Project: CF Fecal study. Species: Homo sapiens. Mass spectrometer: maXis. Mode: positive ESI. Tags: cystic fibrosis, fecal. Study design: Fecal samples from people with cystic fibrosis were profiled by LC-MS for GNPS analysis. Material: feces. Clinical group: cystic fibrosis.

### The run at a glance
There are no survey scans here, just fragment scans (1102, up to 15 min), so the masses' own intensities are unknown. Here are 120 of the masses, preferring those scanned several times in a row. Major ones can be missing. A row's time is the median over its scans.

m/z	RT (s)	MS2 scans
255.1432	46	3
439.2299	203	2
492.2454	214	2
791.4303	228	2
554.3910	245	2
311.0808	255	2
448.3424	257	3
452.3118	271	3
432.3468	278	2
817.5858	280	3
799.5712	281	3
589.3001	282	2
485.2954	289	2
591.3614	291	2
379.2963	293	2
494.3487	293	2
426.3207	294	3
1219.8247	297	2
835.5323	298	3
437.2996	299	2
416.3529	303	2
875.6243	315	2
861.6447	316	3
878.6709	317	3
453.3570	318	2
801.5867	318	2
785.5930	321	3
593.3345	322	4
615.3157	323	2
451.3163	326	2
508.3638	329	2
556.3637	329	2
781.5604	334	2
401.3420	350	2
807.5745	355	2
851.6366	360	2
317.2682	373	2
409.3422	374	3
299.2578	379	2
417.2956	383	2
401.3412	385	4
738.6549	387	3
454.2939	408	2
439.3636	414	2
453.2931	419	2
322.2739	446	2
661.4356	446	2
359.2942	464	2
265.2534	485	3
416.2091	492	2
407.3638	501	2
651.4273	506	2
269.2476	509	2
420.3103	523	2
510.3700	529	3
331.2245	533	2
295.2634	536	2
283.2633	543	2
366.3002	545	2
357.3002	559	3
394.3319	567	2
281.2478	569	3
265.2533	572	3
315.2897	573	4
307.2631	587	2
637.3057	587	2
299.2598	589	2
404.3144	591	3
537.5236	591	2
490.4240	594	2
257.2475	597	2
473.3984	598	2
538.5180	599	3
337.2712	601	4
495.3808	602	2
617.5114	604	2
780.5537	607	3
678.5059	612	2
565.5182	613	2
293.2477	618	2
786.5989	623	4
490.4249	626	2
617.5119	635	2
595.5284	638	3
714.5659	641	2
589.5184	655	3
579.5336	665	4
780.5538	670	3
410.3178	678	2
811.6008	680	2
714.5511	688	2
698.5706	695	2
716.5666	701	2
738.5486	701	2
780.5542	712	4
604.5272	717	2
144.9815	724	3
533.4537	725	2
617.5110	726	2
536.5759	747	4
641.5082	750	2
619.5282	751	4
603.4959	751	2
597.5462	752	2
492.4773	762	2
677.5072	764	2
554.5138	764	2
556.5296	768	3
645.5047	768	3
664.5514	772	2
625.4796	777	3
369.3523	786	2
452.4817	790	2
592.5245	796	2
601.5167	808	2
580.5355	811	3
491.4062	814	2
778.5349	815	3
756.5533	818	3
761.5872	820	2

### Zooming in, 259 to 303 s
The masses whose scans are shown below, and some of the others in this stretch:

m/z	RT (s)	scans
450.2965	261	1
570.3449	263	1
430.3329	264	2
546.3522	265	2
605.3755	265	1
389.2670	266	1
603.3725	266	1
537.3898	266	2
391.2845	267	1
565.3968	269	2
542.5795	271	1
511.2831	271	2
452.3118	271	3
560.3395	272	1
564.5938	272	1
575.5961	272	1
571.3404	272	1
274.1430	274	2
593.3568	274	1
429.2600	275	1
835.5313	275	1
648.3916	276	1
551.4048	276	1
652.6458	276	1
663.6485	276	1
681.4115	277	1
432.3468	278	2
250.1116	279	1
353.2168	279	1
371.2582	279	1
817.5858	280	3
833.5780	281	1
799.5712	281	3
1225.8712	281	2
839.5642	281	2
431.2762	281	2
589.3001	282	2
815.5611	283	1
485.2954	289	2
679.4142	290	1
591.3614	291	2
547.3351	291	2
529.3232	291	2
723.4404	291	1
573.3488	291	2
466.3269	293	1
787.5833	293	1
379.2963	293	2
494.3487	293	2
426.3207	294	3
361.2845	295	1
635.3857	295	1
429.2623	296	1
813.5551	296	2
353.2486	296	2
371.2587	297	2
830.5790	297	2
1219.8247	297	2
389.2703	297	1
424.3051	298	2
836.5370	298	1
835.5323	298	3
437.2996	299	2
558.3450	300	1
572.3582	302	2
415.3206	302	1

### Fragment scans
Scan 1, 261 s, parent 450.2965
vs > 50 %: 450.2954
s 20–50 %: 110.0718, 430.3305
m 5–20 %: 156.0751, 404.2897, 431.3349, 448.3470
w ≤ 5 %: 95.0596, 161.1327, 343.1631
Ion formula probably C24H40N3O5+.

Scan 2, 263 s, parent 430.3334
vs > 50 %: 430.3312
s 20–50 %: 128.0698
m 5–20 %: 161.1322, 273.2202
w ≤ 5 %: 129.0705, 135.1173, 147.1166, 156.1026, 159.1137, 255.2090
Ion formula probably C27H44NO3+.
Fragment ions:
  m/z 128.0698 C6H10NO2+
  m/z 135.1173 C10H15+
  m/z 147.1166 C11H15+
  m/z 161.1322 C12H17+
  m/z 255.2090 C19H27+
  m/z 273.2202 C19H29O+
  m/z 430.3312 C27H44NO3+ (precursor)

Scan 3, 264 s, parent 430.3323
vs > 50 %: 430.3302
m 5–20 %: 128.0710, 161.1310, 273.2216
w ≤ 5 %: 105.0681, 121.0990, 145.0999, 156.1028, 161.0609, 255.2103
Ion formula C27H44NO3+; adduct and structure open.

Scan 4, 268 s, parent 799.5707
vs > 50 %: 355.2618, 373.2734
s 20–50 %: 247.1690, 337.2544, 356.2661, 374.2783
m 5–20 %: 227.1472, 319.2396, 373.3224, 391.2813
Ion formula probably C48H79O9+. This ion alone may not settle the call.
Fragment ions:
  m/z 247.1690 C16H23O2+
  m/z 319.2396 C24H31+
  m/z 355.2618 C24H35O2+
  m/z 373.2734 C24H37O3+
  m/z 391.2813 C24H39O4+

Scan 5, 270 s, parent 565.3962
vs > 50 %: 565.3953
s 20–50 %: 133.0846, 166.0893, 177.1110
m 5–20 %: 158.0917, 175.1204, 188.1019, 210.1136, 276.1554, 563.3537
Likely Arg-CA, CC(CCC(=O)NC(CCCNC(=N)N)C(=O)O)C1CCC2C3C(O)CC4CC(O)CCC4(C)C3CC(O)C12C or a close isomer (C30H52N4O6, [M+H]+). Class: Steroids and steroid derivatives. This scan alone may not settle the call.
Fragment ions:
  m/z 158.0917 C6H12N3O2+
  m/z 188.1019 C7H14N3O3+
  m/z 210.1136 C14H14N2+•
  m/z 276.1554 C11H22N3O5+
  m/z 565.3953 C30H53N4O6+ (precursor)
Candidates for C30H52N4O6 [M+H]+, with the chance of each:
  0.23 Arg-CA, CC(CCC(=O)NC(CCCNC(=N)N)C(=O)O)C1CCC2C3C(O)CC4CC(O)CCC4(C)C3CC(O)C12C
  0.77 not listed

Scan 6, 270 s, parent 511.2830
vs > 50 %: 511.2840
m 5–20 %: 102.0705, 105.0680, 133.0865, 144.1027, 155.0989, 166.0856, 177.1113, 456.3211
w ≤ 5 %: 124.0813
Likely formula C26H42N2O6S ([M+H]+, ion C26H43N2O6S+). This scan alone may not settle the call.
Fragment ions:
  m/z 166.0856 C9H12NO2+
  m/z 511.2840 C26H43N2O6S+ (precursor)
Candidates for C26H42N2O6S [M+H]+, with the chance of each:
  0.25 Leukotriene d4 methyl ester, CCCCCC=CCC=CC=CC=CC(SCC(N)C(=O)NCC(=O)O)C(O)CCCC(=O)OC
  0.75 not listed

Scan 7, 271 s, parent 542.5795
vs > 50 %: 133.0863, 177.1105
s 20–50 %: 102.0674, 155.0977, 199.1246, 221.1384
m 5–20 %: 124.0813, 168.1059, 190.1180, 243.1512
Fragments with one fitting formula: 133.0863 C6H13O3+. Possible markers: 133.0863 (polyethylene glycol unit). No confident formula. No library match.

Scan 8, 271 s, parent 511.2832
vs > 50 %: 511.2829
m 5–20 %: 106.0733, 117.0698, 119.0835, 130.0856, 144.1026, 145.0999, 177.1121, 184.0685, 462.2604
Likely formula C26H42N2O6S ([M+H]+, ion C26H43N2O6S+). This scan alone may not settle the call.
Fragment ions:
  m/z 117.0698 C9H9+
  m/z 130.0856 C6H12NO2+
  m/z 145.0999 C11H13+
  m/z 511.2829 C26H43N2O6S+ (precursor)
Candidates for C26H42N2O6S [M+H]+, with the chance of each:
  0.25 Leukotriene d4 methyl ester, CCCCCC=CCC=CC=CC=CC(SCC(N)C(=O)NCC(=O)O)C(O)CCCC(=O)OC
  0.75 not listed

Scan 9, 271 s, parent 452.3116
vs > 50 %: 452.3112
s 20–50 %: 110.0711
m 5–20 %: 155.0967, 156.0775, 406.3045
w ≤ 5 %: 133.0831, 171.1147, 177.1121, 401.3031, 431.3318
Likely formula C24H41N3O5 ([M+H]+, ion C24H42N3O5+).
Fragment ions:
  m/z 110.0711 C5H8N3+
  m/z 406.3045 C23H40N3O3+ (CH2O2 lost)
  m/z 452.3112 C24H42N3O5+ (precursor)
Candidates for C24H41N3O5 [M+H]+, with the chance of each:
  0.12 O=C(O)CCCCCCCCCCCCCCCCC(=O)NC(Cc1cnc[nH]1)C(=O)O (in silico)
  0.88 not listed

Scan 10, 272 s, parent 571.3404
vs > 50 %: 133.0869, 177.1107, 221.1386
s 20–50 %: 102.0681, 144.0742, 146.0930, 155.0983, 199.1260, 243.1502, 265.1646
No confident formula. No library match.

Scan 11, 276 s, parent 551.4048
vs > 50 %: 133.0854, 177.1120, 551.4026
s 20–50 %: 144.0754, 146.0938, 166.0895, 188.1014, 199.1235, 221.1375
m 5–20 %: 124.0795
Ion formula probably C31H55N2O6+. This scan alone may not settle the call.
Fragment ions:
  m/z 199.1235 C13H15N2+
  m/z 551.4026 C31H55N2O6+ (precursor)
Candidates, with the chance of each:
  0.13 Murecholamide, CC(=O)N(O)CCCCCNC(=O)CCC(C)C1CCC2C3C(O)CC4CC(O)CCC4(C)C3CC(O)C12C as [M+H]+
  0.03 CC(CCC(=O)NC1CCCC(C(=O)O)C1)C1CCC2C3C(O)CC4CC(O)CCC4(C)C3CC(O)C12C as [M+NH4]+
  0.84 not listed

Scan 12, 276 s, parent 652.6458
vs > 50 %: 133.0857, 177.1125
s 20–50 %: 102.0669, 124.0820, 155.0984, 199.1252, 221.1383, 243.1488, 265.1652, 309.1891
Fragments with one fitting formula: 133.0857 C6H13O3+. Possible markers: 133.0857 (polyethylene glycol unit). No confident formula. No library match.

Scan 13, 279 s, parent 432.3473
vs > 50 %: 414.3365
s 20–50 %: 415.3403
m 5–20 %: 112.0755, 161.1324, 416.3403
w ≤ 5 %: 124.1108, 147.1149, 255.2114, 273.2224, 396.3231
Tentatively CC1CNC2C(C)C3C(CC4C5CCC6CC(O)CCC6(C)C5CCC43C)OC2(O)C1 or a related isomer (C27H45NO3, [M+H]+). Class: Steroids and steroid derivatives.
Fragment ions:
  m/z 112.0755 C6H10NO+
  m/z 161.1324 C12H17+
  m/z 414.3365 C27H44NO2+ (H2O lost)
Candidates for C27H45NO3 [M+H]+, with the chance of each:
  0.35 CC1CNC2C(C)C3C(CC4C5CCC6CC(O)CCC6(C)C5CCC43C)OC2(O)C1
  0.06 CC1CNC2(CC1O)OC1CC3C4CCC5CC(O)CCC5(C)C4CCC3(C)C1C2C
  0.03 Peimine, CC1CCC2N(C1)CC1C3CC4C(CC(O)C5CC(O)CCC54C)C3CCC1C2(C)O
  0.56 not listed

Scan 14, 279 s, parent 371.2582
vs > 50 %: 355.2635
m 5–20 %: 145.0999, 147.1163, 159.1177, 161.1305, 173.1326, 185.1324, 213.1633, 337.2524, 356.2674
Ion formula C24H35O3+; adduct and structure open.

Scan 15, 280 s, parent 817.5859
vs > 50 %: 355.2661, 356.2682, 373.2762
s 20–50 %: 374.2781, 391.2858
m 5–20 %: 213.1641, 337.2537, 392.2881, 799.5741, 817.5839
Ion formula C48H81O10+; adduct and structure open.

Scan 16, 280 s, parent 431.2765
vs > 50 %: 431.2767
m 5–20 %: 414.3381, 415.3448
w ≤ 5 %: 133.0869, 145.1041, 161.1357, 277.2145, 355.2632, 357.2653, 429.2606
Ion formula C24H40NaO5+; adduct and structure open. This scan alone may not settle the call.

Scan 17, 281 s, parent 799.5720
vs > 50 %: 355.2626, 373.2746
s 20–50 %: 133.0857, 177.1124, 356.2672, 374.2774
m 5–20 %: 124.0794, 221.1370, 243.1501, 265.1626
Ion formula probably C48H79O9+. This ion alone may not settle the call.
Fragment ions:
  m/z 265.1626 C12H25O6+
  m/z 355.2626 C24H35O2+
  m/z 373.2746 C24H37O3+

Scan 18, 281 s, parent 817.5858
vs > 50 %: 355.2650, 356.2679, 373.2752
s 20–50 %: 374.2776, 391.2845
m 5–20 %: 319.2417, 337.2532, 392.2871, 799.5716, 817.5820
Ion formula C48H81O10+; adduct and structure open.

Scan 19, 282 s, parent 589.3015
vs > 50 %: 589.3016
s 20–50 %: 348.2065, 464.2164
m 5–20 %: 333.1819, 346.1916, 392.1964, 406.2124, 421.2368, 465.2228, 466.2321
Likely formula C33H40N4O6 ([M+H]+, ion C33H41N4O6+). Class: Tetrapyrroles and derivatives.
Fragment ions:
  m/z 346.1916 C22H24N3O+
  m/z 348.2065 C22H26N3O+
  m/z 392.1964 C23H26N3O3+
  m/z 406.2124 C24H28N3O3+
  m/z 464.2164 C26H30N3O5+
  m/z 465.2228 C26H31N3O5+•
  m/z 466.2321 C26H32N3O5+
  m/z 589.3016 C33H41N4O6+ (precursor)
Candidates for C33H40N4O6 [M+H]+, with the chance of each:
  0.10 CC=C1C(=CC2=NC(=Cc3[nH]c(CC4NC(=O)C(CC)=C4C)c(C)c3CCC(=O)O)C(CCC(=O)O)=C2C)NC(=O)C1C (in silico)
  0.90 not listed

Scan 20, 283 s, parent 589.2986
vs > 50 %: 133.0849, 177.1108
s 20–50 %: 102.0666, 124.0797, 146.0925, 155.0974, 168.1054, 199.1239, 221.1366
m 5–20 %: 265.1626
Likely formula C33H40N4O6 ([M+H]+, ion C33H41N4O6+). This scan alone may not settle the call.
Fragment ions:
  m/z 102.0666 C3H8N3O+
  m/z 146.0925 C5H12N3O2+

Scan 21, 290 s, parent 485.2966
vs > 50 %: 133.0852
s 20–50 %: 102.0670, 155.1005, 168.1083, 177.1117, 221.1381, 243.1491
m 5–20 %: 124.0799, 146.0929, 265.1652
Ion formula probably C22H45O11+. This ion alone may not settle the call.
Fragment ions:
  m/z 133.0852 C6H13O3+
  m/z 177.1117 C8H17O4+
  m/z 221.1381 C10H21O5+
  m/z 265.1652 C12H25O6+

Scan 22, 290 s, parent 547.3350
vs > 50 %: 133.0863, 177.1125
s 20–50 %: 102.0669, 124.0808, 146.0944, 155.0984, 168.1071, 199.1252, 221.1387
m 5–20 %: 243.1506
Likely dodecaethylene glycol, OCCOCCOCCOCCOCCOCCOCCOCCOCCOCCOCCOCCO (C24H50O13, [M+H]+). This scan alone may not settle the call.
Fragment ions:
  m/z 133.0863 C6H13O3+ from *CCOCCOCCO
  m/z 177.1125 C8H17O4+ from *CCOCCOCCOCCO
  m/z 221.1387 C10H21O5+ from *CCOCCOCCOCCOCCO
Candidates for C24H50O13 [M+H]+, with the chance of each:
  0.74 dodecaethylene glycol, OCCOCCOCCOCCOCCOCCOCCOCCOCCOCCOCCOCCO
  0.07 OCCOCCOCCOCCOCCOCCCCOCCOCCOCCOCCOCCOO
  0.19 not listed

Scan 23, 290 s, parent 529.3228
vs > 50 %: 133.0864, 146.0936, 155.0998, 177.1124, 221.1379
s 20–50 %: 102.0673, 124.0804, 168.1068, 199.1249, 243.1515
Elutes with scan 22, and the two masses fit one molecule, C24H50O13, as [M+H]+ there and [M+H-H2O]+ here. The ion is then C24H49O12+.
Fragment ions:
  m/z 133.0864 C6H13O3+
  m/z 177.1124 C8H17O4+
  m/z 221.1379 C10H21O5+

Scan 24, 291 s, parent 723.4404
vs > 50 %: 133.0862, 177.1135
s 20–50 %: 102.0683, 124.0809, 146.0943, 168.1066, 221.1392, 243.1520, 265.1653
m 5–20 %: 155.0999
Ion formula probably C32H67O17+. This scan alone may not settle the call.

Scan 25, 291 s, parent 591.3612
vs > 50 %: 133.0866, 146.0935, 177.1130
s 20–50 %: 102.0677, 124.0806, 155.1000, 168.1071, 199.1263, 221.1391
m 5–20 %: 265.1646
Ion formula probably C26H55O14+. This scan alone may not settle the call.

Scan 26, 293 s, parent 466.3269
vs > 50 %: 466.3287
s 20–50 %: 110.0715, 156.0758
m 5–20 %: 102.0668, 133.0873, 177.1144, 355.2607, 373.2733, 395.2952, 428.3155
Ion formula probably C25H44N3O5+.
Fragment ions:
  m/z 102.0668 C3H8N3O+
  m/z 110.0715 C5H8N3+
  m/z 156.0758 C6H10N3O2+
  m/z 373.2733 C24H37O3+ (CH7N3O2 lost)
  m/z 466.3287 C25H44N3O5+ (precursor)

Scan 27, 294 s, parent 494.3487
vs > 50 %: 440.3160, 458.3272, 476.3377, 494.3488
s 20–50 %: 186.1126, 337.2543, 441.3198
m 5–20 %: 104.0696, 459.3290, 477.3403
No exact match. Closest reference: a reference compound, CC(CCC(=O)OCC(C)(C)N)C1CCC2C3C(O)CC4CC(O)CCC4(C)C3CC(O)C12C ([M+H]+ 480.3684), shifted by +13.9793 (+O -H2). Likely C28H47NO6, observed as [M+H]+. Reads as CH2 oxidized to a carbonyl. The formula is firmer than the structure.
Fragment ions:
  m/z 104.0696 C4H10NO2+
  m/z 186.1126 C9H16NO3+
  m/z 440.3160 C28H42NO3+ (3 H2O lost)
  m/z 458.3272 C28H44NO4+ (2 H2O lost)
  m/z 476.3377 C28H46NO5+ (H2O lost)
  m/z 494.3488 C28H48NO6+ (precursor)

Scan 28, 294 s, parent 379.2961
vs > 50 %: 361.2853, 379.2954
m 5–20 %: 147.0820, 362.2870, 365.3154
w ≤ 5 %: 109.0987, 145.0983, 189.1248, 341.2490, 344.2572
Ion formula probably C22H39N2O3+. This scan alone may not settle the call.
Fragment ions:
  m/z 344.2572 C22H34NO2+ (H2O + NH3 lost)
  m/z 361.2853 C22H37N2O2+ (H2O lost)
  m/z 379.2954 C22H39N2O3+ (precursor)

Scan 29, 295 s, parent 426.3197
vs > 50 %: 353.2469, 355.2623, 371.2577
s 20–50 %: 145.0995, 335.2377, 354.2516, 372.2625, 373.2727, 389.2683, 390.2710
Ion formula C24H44NO5+; adduct and structure open. This scan alone may not settle the call. Much of the strong signal is not assigned to this ion.

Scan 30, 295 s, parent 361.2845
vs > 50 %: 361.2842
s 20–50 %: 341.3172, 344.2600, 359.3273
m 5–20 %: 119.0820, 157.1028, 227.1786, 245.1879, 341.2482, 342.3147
Ion formula probably C22H37N2O2+.

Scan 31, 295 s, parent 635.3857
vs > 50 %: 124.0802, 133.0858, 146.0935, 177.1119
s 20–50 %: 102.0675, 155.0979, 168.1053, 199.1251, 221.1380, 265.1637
Likely HO-PEG14-OH, OCCOCCOCCOCCOCCOCCOCCOCCOCCOCCOCCOCCOCCOCCO (C28H58O15, [M+H]+). Class: Organooxygen compounds.
Fragment ions:
  m/z 133.0858 C6H13O3+ from *CCOCCOCCO
  m/z 177.1119 C8H17O4+ from *CCOCCOCCOCCO
  m/z 221.1380 C10H21O5+ from *CCOCCOCCOCCOCCO
  m/z 265.1637 C12H25O6+ from *CCOCCOCCOCCOCCOCCO
Candidates for C28H58O15 [M+H]+, with the chance of each:
  0.73 HO-PEG14-OH, OCCOCCOCCOCCOCCOCCOCCOCCOCCOCCOCCOCCOCCOCCO
  0.27 not listed

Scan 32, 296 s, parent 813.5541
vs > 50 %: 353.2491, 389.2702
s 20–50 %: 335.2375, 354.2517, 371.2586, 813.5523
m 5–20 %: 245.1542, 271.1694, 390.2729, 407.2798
Ion formula C48H77O10+; adduct and structure open.

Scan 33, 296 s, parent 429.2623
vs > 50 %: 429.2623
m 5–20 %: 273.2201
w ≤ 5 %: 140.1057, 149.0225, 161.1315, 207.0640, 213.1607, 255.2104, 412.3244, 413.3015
Ion formula C24H38NaO5+; adduct and structure open. This scan alone may not settle the call.
Fragment ions:
  m/z 149.0225 C8H5O3+
  m/z 161.1315 C12H17+
  m/z 207.0640 C11H11O4+
  m/z 255.2104 C19H27+
  m/z 273.2201 C19H29O+
  m/z 429.2623 C24H38NaO5+ (precursor)

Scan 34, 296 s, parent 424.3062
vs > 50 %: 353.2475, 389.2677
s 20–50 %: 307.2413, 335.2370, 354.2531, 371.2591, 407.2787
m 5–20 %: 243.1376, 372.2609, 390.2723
Likely 3-alpha-7-beta-12-keto, CC(CCC(=O)O)C1CCC2C3C(O)CC4CC(O)CCC4(C)C3CC(=O)C12C (C24H38O5, [M+NH4]+).
Fragment ions:
  m/z 307.2413 C23H31+
  m/z 335.2370 C24H31O+
  m/z 353.2475 C24H33O2+
  m/z 371.2591 C24H35O3+ (2 H2O + NH3 lost)
  m/z 389.2677 C24H37O4+ (H2O + NH3 lost)
  m/z 407.2787 C24H39O5+ (NH3 lost)
Candidates for C24H38O5 [M+NH4]+, with the chance of each:
  0.79 3-alpha-7-beta-12-keto, CC(CCC(=O)O)C1CCC2C3C(O)CC4CC(O)CCC4(C)C3CC(=O)C12C
  0.21 not listed

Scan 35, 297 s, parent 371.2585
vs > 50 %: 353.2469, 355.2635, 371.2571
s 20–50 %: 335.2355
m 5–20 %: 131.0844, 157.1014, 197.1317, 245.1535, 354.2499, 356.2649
Comes out with scan 34, and the two masses fit one molecule, C24H38O5, as [M+NH4]+ there and [M+H-2H2O]+ here. The ion is then C24H35O3+.
Fragment ions:
  m/z 131.0844 C10H11+
  m/z 157.1014 C12H13+
  m/z 197.1317 C15H17+
  m/z 245.1535 C16H21O2+
  m/z 335.2355 C24H31O+ (2 H2O lost)
  m/z 353.2469 C24H33O2+ (H2O lost)
  m/z 371.2571 C24H35O3+ (precursor)

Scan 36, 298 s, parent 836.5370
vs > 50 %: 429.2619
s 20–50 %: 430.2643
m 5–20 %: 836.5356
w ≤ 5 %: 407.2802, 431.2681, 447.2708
Ion formula C48H76NaO10+; adduct and structure open. The selected precursor is its M+1 isotope peak.

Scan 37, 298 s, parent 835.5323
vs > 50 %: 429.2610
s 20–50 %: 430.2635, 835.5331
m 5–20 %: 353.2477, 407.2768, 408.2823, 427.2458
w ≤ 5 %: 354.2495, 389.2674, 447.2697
Elutes with scan 34, and together they fit one molecule, C24H38O5, as [M+NH4]+ there and [2M+Na]+ here. So this ion is probably C48H76NaO10+.
Fragment ions:
  m/z 353.2477 C24H33O2+
  m/z 835.5331 C48H76NaO10+ (precursor)

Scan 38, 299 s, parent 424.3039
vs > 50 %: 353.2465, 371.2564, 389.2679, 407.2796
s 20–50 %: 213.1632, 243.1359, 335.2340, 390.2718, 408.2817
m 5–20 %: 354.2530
Likely 3-alpha-7-beta-12-keto, CC(CCC(=O)O)C1CCC2C3C(O)CC4CC(O)CCC4(C)C3CC(=O)C12C (C24H38O5, [M+NH4]+). Class: Steroids and steroid derivatives.
Fragment ions:
  m/z 213.1632 C16H21+
  m/z 353.2465 C24H33O2+
  m/z 354.2530 C24H34O2+•
  m/z 371.2564 C24H35O3+ (2 H2O + NH3 lost)
  m/z 389.2679 C24H37O4+ (H2O + NH3 lost)
  m/z 407.2796 C24H39O5+ (NH3 lost)
Candidates for C24H38O5 [M+NH4]+, with the chance of each:
  0.77 3-alpha-7-beta-12-keto, CC(CCC(=O)O)C1CCC2C3C(O)CC4CC(O)CCC4(C)C3CC(=O)C12C
  0.23 not listed

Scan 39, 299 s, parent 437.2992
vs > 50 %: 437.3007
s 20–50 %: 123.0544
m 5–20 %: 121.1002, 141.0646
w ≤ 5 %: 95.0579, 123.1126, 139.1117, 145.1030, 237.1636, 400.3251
Likely formula C24H40N2O5 ([M+H]+, ion C24H41N2O5+). This scan alone may not settle the call.
Fragment ions:
  m/z 121.1002 C9H13+
  m/z 123.0544 C6H7N2O+
  m/z 139.1117 C9H15O+
  m/z 141.0646 C6H9N2O2+
  m/z 237.1636 C18H21+
  m/z 437.3007 C24H41N2O5+ (precursor)

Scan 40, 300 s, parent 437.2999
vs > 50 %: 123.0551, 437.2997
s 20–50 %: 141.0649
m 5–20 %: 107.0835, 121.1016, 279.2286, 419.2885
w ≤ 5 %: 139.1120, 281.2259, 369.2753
Likely formula C24H40N2O5 ([M+H]+, ion C24H41N2O5+).
Fragment ions:
  m/z 121.1016 C9H13+
  m/z 123.0551 C6H7N2O+
  m/z 139.1120 C9H15O+
  m/z 141.0649 C6H9N2O2+
  m/z 279.2286 C13H31N2O4+
  m/z 281.2259 C21H29+
  m/z 369.2753 C20H37N2O4+ (C4H4O lost)
  m/z 419.2885 C24H39N2O4+ (H2O lost)
  m/z 437.2997 C24H41N2O5+ (precursor)

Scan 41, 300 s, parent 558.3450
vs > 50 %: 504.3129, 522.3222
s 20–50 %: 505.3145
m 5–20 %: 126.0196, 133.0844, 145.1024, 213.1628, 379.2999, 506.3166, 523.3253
Tentatively CC(CCCC(C)C1CCC2C3C(O)CC4CC(O)CCC4(C)C3CC(O)C12C)C(=O)NCCS(=O)(=O)O or a related isomer (C29H51NO7S, [M+H]+). Class: Steroids and steroid derivatives.
Fragment ions:
  m/z 213.1628 C16H21+
  m/z 504.3129 C29H46NO4S+ (3 H2O lost)
  m/z 522.3222 C29H48NO5S+ (2 H2O lost)
Candidates for C29H51NO7S [M+H]+, with the chance of each:
  0.41 CC(CCCC(C)C1CCC2C3C(O)CC4CC(O)CCC4(C)C3CC(O)C12C)C(=O)NCCS(=O)(=O)O
  0.06 CC(CCCC(C)C1CCC2C3C(O)CC4CC(O)CC(O)C4(C)C3CCC12C)C(=O)NCCS(=O)(=O)O
  0.53 not listed

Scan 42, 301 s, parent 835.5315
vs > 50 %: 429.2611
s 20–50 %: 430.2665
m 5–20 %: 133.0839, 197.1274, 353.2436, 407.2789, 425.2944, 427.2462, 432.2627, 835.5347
Appears at about the same time as scan 34, and the two masses fit one molecule, C24H38O5, as [M+NH4]+ there and [2M+Na]+ here. That would make the ion C48H76NaO10+.
Fragment ions:
  m/z 353.2436 C22H34NaO2+
  m/z 407.2789 C24H39O5+
  m/z 835.5347 C48H76NaO10+ (precursor)

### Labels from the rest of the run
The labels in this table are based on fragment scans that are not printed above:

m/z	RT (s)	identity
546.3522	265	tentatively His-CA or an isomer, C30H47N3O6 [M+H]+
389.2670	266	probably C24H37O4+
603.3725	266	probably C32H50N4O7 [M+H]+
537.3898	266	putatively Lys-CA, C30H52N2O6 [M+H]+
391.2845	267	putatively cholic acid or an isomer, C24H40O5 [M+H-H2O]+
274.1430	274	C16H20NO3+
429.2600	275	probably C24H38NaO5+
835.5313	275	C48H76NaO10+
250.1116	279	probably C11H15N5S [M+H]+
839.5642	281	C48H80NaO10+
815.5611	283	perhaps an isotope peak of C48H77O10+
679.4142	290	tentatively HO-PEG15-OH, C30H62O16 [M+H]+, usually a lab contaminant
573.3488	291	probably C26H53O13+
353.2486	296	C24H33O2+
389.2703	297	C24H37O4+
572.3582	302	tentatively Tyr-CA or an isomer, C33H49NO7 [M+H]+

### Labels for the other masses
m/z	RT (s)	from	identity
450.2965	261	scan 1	tentatively C24H40N3O5+
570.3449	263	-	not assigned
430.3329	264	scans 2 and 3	tentatively C27H44NO3+
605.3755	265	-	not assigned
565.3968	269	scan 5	likely Arg-CA or an isomer, C30H52N4O6 [M+H]+
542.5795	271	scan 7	not assigned
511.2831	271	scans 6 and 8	probably C26H42N2O6S [M+H]+
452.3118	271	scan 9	probably C24H41N3O5 [M+H]+
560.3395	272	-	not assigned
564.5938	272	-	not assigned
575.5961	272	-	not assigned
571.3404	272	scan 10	not assigned
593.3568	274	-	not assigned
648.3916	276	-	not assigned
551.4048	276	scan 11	tentatively C31H55N2O6+
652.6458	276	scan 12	not assigned
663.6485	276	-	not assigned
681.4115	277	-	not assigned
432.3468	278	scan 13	tentatively CC1CNC2C(C)C3C(CC4C5CCC6CC(O)CCC6(C)C5CCC43C)OC2(O)C1 or an isomer, C27H45NO3 [M+H]+
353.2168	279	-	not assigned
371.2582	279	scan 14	probably C24H35O3+
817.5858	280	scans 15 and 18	probably C48H81O10+
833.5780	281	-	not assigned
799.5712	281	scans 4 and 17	tentatively C48H79O9+
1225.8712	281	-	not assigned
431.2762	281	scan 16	probably C24H40NaO5+
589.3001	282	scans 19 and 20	probably C33H40N4O6 [M+H]+
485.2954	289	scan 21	tentatively C22H45O11+
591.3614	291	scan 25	tentatively C26H55O14+, in a PEG-type series, so probably a contaminant
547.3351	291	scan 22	likely dodecaethylene glycol, C24H50O13 [M+H]+, usually a lab contaminant
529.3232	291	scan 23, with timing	probably [M+H-H2O]+ of the molecule that gives 547.3351 (likely dodecaethylene glycol), usually a lab contaminant
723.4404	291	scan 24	tentatively C32H67O17+, in a PEG-type series, so probably a contaminant
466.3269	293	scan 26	tentatively C25H44N3O5+
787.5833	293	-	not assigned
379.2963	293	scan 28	tentatively C22H39N2O3+
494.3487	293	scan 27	probably C28H47NO6 [M+H]+
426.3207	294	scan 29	probably C24H44NO5+ (the spectrum may be mixed)
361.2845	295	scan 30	tentatively C22H37N2O2+
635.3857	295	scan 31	likely HO-PEG14-OH, C28H58O15 [M+H]+, usually a lab contaminant
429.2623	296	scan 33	probably C24H38NaO5+
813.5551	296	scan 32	probably C48H77O10+
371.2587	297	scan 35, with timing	probably [M+H-2H2O]+ of the molecule that gives 424.3051 (likely 3-alpha-7-beta-12-keto)
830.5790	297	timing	probably [2M+NH4]+ of the molecule that gives 424.3051 (likely 3-alpha-7-beta-12-keto)
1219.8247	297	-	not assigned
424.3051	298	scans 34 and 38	likely 3-alpha-7-beta-12-keto, C24H38O5 [M+NH4]+
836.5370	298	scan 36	perhaps an isotope peak of C48H76NaO10+
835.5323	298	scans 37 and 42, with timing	probably [2M+Na]+ of the molecule that gives 424.3051 (likely 3-alpha-7-beta-12-keto)
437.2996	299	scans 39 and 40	probably C24H40N2O5 [M+H]+
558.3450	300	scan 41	tentatively CC(CCCC(C)C1CCC2C3C(O)CC4CC(O)CCC4(C)C3CC(O)C12C)C(=O)NCCS(=O)(=O)O or an isomer, C29H51NO7S [M+H]+
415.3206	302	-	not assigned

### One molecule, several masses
- At 291 s, 2 masses probably come from one molecule, likely dodecaethylene glycol (C24H50O13), usually a lab contaminant: 547.3351 [M+H]+ and 529.3232 [M+H-H2O]+.
- At 298 s, 4 masses probably come from one molecule, likely 3-alpha-7-beta-12-keto (C24H38O5): 424.3051 [M+NH4]+, 371.2587 [M+H-2H2O]+, 835.5323 [2M+Na]+ and 830.5790 [2M+NH4]+.